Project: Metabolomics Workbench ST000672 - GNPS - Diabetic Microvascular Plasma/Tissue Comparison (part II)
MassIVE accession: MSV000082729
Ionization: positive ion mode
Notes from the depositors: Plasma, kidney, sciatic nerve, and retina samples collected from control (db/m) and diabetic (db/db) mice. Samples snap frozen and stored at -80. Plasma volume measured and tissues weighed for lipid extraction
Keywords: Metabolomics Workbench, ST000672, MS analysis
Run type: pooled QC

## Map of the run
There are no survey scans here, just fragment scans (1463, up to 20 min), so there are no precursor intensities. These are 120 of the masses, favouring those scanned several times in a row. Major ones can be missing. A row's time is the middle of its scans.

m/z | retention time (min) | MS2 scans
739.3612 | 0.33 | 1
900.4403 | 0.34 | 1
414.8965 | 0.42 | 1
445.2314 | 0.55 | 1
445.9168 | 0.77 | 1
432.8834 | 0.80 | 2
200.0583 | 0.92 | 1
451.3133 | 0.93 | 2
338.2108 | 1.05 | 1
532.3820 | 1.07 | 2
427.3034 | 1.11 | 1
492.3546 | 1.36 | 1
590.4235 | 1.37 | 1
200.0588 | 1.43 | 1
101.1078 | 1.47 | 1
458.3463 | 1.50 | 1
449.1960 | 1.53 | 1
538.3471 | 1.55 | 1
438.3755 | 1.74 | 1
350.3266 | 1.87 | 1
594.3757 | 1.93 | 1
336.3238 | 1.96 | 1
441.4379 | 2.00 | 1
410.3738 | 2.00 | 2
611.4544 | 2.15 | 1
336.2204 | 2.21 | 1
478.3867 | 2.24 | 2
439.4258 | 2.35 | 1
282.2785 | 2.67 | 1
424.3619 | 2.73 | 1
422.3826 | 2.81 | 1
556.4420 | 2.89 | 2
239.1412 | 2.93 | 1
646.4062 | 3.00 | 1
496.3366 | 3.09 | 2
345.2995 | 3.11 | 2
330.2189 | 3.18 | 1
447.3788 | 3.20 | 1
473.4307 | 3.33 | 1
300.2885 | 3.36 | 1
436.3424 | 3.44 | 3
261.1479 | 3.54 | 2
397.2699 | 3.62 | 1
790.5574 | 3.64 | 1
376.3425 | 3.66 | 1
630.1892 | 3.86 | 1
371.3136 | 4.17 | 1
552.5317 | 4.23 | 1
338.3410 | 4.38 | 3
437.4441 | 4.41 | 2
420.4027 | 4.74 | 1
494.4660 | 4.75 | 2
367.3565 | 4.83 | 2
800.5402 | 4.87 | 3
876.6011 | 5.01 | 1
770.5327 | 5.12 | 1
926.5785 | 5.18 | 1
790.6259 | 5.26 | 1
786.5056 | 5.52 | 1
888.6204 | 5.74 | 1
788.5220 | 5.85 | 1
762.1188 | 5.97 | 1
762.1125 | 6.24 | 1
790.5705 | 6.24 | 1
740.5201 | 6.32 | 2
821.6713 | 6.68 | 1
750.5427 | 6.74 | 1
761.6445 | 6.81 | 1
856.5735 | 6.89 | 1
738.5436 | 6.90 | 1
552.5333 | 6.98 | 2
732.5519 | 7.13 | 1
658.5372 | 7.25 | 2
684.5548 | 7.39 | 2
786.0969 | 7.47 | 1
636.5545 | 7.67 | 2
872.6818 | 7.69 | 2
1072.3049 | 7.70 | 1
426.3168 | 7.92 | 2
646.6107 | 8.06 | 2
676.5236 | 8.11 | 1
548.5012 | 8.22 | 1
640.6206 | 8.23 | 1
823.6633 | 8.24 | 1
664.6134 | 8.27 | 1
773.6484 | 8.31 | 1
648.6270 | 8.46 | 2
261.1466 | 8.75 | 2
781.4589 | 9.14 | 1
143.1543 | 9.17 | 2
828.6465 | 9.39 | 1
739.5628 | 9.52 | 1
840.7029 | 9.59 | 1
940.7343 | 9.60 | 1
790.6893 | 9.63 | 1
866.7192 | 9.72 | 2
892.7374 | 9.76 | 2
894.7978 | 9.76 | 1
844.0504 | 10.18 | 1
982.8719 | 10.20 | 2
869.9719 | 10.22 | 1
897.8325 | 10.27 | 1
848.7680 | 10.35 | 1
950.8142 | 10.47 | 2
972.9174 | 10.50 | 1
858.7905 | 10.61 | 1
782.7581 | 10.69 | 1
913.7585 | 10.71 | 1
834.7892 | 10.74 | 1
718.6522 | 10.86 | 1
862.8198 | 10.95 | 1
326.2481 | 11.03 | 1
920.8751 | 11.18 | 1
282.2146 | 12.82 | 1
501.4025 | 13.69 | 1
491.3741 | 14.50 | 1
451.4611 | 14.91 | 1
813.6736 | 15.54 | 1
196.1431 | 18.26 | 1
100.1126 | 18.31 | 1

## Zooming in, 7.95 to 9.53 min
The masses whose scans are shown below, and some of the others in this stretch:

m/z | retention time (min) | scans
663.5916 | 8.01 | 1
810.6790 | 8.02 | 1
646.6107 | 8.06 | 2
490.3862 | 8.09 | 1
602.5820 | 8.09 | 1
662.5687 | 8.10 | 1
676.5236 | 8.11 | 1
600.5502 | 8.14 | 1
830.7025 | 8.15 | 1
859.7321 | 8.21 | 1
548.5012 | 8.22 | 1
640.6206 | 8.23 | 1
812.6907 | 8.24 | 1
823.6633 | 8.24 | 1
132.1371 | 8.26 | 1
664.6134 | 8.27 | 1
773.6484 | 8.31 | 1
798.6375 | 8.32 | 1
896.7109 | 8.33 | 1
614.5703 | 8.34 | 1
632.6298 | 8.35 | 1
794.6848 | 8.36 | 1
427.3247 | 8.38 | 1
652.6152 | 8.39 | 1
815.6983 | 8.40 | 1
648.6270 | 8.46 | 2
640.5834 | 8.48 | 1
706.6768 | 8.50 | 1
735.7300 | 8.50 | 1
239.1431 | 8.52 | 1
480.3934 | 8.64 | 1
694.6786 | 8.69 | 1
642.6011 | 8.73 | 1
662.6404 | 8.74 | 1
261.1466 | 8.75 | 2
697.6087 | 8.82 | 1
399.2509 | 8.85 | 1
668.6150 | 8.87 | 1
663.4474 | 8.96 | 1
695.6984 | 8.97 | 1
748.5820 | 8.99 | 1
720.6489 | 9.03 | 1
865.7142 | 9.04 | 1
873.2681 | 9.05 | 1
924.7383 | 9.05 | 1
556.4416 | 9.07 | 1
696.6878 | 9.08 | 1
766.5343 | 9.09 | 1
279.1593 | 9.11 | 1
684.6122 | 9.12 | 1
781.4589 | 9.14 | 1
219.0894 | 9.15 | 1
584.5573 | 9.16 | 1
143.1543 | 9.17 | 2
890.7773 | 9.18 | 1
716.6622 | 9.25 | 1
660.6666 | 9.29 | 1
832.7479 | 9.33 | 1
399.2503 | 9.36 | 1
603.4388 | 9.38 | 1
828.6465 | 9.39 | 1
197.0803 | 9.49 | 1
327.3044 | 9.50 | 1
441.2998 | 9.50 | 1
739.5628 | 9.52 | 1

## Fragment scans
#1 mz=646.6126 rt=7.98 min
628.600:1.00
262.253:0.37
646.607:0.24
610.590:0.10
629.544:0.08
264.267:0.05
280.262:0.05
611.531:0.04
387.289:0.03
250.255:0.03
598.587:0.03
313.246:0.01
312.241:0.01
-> Likely formula C42H79NO3 ([M+H]+, ion C42H80NO3+). Estimated probability 0.98.
Peak assignments: 262.253 = C18H32N+; 280.262 = C18H34NO+; 610.590 = C42H76NO+ loss of 2 H2O; 628.600 = C42H78NO2+ loss of H2O; 646.607 = precursor

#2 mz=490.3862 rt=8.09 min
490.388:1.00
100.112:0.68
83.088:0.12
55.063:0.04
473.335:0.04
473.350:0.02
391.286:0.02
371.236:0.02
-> Likely formula C30H51NO4 ([M+H]+, ion C30H52NO4+). Estimated probability 0.86.
Peak assignments: 100.112 = C6H14N+; 490.388 = precursor

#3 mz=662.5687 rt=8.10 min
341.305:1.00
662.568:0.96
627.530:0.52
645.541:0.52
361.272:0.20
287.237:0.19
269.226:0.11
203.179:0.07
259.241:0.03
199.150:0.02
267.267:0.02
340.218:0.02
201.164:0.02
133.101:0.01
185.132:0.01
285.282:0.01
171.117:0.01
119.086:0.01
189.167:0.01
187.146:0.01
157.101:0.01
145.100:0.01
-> Level 3: DG 18:0_20:4 | C41H72O5 | [M+NH4]+.
Peak assignments: 203.179 = C15H23+; 269.226 = C20H29+; 287.237 = C20H31O+; 341.305 = C21H41O3+; 361.272 = C23H37O3+; 662.568 = precursor

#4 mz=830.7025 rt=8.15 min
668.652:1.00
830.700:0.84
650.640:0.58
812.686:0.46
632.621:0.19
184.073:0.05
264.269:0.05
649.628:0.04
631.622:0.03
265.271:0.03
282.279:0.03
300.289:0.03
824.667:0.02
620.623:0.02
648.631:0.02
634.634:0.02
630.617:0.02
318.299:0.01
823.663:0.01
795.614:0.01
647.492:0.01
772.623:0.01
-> Neutral losses: C6H10O5 to 668.652, C6H12O6 to 650.640. Formula: undetermined. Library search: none.

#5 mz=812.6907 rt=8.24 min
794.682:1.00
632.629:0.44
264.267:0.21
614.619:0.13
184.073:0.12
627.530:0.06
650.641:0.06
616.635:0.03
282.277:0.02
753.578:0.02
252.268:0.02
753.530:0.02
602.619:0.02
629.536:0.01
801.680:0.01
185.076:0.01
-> Neutral losses: H2O to 794.682, C6H12O6 to 632.629. Formula: undetermined. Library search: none.

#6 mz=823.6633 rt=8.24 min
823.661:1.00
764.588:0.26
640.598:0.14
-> Tentative composition C46H93N2NaO6P+. A better scan would help confirm this.

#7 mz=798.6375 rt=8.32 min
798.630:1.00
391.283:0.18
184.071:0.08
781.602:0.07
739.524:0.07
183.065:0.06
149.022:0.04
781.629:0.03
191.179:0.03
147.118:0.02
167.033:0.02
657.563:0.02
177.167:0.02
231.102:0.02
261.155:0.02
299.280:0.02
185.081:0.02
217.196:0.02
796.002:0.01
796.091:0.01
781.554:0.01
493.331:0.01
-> Formula: undetermined. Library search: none.

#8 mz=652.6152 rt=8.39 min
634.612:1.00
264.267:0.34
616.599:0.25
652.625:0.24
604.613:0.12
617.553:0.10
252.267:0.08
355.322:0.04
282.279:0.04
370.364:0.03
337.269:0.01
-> Neutral losses: 2 H2O to 616.599, CH4S to 604.613. Formula: undetermined. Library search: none.

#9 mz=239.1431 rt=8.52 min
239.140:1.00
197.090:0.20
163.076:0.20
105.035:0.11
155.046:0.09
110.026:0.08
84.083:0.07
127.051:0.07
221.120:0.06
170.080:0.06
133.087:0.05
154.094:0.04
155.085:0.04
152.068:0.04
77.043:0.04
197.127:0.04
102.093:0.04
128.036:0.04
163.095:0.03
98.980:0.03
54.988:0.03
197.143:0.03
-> Small ions: 155.085 C12H11+, 133.087 C6H13O3+. Possible markers: 133.087 (polyethylene glycol unit). Formula: undetermined. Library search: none.

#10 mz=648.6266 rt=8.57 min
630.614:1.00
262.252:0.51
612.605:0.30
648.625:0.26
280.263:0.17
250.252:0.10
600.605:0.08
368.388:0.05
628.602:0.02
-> Composition C42H82NO3+; not identified further. Estimated probability 1.00. Class: Sphingolipids.
Peak assignments: 250.252 = C17H32N+; 262.252 = C18H32N+; 280.263 = C18H34NO+; 368.388 = C24H50NO+; 600.605 = C41H78NO+ loss of CH4O2; 612.605 = C42H78NO+ loss of 2 H2O; 648.625 = precursor

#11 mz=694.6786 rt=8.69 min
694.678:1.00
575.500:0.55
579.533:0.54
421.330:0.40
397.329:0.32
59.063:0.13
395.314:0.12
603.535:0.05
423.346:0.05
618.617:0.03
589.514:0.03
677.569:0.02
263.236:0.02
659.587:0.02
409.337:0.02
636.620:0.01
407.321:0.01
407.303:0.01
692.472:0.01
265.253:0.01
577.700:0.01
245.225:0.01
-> Likely inorganic or metal-containing ion. A better scan would help confirm this. Estimated probability 0.78.

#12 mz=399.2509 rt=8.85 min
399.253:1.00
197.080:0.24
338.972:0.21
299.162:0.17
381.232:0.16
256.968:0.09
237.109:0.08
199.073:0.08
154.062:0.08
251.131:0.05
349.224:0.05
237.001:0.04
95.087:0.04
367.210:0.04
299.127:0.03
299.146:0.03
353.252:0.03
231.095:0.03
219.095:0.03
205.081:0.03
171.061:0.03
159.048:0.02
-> [M+H]+ of C18H39O7P; best candidate, uncertain: Tri(butoxyethyl)phosphate, CCCCOCCOP(=O)(OCCOCCCC)OCCOCCCC.

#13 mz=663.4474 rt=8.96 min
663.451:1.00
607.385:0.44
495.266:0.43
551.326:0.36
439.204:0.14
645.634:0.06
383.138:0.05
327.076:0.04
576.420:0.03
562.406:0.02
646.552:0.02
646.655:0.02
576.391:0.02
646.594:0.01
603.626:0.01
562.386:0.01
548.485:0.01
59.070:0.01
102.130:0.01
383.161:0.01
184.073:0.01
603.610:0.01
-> Neutral losses: C4H8 to 607.385. Formula: undetermined. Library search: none.

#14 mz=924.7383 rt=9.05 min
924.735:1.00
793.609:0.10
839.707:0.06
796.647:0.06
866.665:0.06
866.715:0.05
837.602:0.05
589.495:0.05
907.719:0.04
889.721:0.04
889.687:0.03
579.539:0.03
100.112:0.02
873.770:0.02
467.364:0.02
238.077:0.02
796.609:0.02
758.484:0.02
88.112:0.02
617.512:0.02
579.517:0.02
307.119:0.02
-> Neutral losses: NH3 to 907.719. Small ions: 100.112 C6H14N+, 88.112 C5H14N+. Formula: undetermined. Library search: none.

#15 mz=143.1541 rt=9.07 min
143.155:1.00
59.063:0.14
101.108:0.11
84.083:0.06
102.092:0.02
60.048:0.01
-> Tentative composition C8H19N2+. This ion alone may not settle the call.

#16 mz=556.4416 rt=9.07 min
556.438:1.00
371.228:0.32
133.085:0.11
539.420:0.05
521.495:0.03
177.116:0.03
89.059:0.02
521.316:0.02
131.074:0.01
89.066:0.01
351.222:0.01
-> Tentatively Octaethylene glycol monododecyl ether, CCCCCCCCCCCCOCCOCCOCCOCCOCCOCCOCCOCCO or a related isomer (C28H58O9, [M+NH4]+). Estimated probability 0.51. Class: Organooxygen compounds.
Ranked candidates for C28H58O9 [M+NH4]+: Octaethylene glycol monododecyl ether, CCCCCCCCCCCCOCCOCCOCCOCCOCCOCCOCCOCCO: 41%; not listed: 59%
Peak assignments: 89.059 = C4H9O2+; 133.085 = C6H13O3+; 371.228 = C16H35O9+; 556.438 = precursor

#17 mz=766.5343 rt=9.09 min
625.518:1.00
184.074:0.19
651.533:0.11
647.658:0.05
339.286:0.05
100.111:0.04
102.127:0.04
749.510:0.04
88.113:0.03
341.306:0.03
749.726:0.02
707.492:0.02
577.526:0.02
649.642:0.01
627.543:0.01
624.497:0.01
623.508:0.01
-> Composition C43H77NO8P+; not identified further.

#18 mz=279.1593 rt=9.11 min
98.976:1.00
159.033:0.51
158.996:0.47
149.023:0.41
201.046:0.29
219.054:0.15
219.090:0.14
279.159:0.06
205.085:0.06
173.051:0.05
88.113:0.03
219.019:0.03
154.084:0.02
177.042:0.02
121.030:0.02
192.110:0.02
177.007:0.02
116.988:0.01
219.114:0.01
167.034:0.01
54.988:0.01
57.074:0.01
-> Probably not a sample metabolite as such: calcium adduct ion, CaC10H27N2O4+. Estimated probability 0.73.

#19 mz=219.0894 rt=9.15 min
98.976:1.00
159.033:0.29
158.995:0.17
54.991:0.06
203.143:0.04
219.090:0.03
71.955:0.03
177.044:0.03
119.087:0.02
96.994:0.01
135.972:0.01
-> Likely metal adduct ion. Estimated probability 0.71.

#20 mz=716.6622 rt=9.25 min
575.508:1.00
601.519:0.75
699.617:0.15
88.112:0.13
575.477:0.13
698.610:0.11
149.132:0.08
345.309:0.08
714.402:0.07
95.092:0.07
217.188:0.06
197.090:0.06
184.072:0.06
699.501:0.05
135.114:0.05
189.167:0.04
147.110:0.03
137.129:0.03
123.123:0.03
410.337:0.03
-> Small ions: 149.132 C11H17+, 88.112 C5H14N+. Formula: undetermined. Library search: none.

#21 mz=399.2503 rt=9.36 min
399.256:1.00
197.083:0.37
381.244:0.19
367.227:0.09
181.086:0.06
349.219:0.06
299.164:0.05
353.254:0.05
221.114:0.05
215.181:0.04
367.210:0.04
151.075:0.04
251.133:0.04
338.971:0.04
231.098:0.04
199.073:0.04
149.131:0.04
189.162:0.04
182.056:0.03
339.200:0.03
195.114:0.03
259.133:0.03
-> Composition C25H35O4+; not identified further. A better scan would help confirm this.

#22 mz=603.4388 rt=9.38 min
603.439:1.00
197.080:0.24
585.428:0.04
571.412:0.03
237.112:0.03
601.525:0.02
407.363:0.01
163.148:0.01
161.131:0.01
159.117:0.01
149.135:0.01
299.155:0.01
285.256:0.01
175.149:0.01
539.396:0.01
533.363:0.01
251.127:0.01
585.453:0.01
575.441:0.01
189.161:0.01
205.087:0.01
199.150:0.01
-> Neutral losses: H2O to 585.428. Small ions: 163.148 C12H19+, 159.117 C12H15+. Formula: undetermined. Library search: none.

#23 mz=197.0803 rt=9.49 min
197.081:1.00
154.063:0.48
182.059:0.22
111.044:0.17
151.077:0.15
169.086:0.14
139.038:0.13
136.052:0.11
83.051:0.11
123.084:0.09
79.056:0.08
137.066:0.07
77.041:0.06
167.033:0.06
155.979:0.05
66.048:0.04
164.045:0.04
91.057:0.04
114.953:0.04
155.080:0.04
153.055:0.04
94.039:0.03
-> Composition C10H13O4+; not identified further. A better scan would help confirm this.

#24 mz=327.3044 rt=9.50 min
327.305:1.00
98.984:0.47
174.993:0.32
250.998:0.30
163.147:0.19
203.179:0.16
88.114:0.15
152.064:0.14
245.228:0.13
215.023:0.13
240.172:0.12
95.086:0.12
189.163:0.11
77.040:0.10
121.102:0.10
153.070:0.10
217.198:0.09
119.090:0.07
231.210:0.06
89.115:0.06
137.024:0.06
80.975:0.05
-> Small ions: 121.102 C9H13+, 95.086 C7H11+. Formula: undetermined. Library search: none.

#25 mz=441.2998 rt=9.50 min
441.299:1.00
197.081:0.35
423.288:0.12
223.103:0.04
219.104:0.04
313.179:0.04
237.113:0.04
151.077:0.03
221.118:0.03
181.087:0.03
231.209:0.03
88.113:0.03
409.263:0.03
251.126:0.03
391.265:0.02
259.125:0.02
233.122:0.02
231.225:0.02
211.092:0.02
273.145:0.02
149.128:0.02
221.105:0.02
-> Small ions: 149.128 C6H17N2O2+, 88.113 C5H14N+. Formula: undetermined. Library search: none.

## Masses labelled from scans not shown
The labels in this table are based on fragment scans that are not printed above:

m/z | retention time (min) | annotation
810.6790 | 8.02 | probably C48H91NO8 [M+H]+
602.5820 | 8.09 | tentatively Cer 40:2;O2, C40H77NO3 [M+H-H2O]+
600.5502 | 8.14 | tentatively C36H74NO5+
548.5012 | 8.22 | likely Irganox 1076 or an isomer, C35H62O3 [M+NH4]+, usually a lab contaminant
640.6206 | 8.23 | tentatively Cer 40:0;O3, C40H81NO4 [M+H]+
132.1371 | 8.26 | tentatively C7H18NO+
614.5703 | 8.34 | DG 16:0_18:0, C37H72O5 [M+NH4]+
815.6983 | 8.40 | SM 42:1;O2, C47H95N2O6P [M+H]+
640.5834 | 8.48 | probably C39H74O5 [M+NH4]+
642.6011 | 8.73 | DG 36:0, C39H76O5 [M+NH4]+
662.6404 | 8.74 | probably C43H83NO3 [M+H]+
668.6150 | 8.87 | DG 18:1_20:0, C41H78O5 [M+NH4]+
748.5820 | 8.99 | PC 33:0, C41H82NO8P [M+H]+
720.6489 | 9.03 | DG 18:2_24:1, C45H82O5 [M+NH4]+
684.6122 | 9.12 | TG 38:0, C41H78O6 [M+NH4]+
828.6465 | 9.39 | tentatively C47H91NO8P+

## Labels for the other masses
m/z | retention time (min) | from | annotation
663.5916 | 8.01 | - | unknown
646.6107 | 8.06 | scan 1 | probably C42H79NO3 [M+H]+
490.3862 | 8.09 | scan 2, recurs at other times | probably C30H51NO4 [M+H]+ (perhaps background, or a peak's tail)
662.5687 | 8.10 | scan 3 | DG 18:0_20:4, C41H72O5 [M+NH4]+
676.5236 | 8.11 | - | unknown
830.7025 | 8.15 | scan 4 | unknown
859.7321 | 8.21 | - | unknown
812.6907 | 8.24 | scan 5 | unknown
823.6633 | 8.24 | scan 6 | tentatively C46H93N2NaO6P+
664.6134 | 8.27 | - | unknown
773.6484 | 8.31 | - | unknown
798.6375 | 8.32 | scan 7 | unknown
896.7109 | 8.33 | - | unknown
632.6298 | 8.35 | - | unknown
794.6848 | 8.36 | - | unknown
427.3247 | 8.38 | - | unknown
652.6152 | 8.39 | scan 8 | unknown
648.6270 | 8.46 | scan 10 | C42H82NO3+
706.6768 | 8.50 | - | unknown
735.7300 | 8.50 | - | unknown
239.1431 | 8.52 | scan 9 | unknown
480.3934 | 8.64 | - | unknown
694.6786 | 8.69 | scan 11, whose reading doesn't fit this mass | unknown
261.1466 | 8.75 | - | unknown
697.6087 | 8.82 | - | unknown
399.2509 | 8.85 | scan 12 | tentatively Tri(butoxyethyl)phosphate, C18H39O7P [M+H]+, usually a lab contaminant
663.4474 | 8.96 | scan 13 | unknown
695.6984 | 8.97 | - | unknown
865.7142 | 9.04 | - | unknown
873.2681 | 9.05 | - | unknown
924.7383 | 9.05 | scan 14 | unknown
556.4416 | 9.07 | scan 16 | tentatively Octaethylene glycol monododecyl ether or an isomer, C28H58O9 [M+NH4]+, usually a lab contaminant
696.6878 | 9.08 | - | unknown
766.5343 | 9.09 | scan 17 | probably C43H77NO8P+
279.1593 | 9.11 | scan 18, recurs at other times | probably a calcium adduct ion (perhaps background, or a peak's tail)
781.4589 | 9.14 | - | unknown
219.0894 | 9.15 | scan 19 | probably a metal adduct ion
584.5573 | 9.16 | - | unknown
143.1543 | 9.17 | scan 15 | tentatively C8H19N2+
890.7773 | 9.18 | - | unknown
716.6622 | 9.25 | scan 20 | unknown
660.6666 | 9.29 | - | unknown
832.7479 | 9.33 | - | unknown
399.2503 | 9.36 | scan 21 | probably C25H35O4+
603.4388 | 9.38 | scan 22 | unknown
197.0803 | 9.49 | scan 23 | probably C10H13O4+
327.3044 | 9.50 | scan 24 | unknown
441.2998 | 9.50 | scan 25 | unknown
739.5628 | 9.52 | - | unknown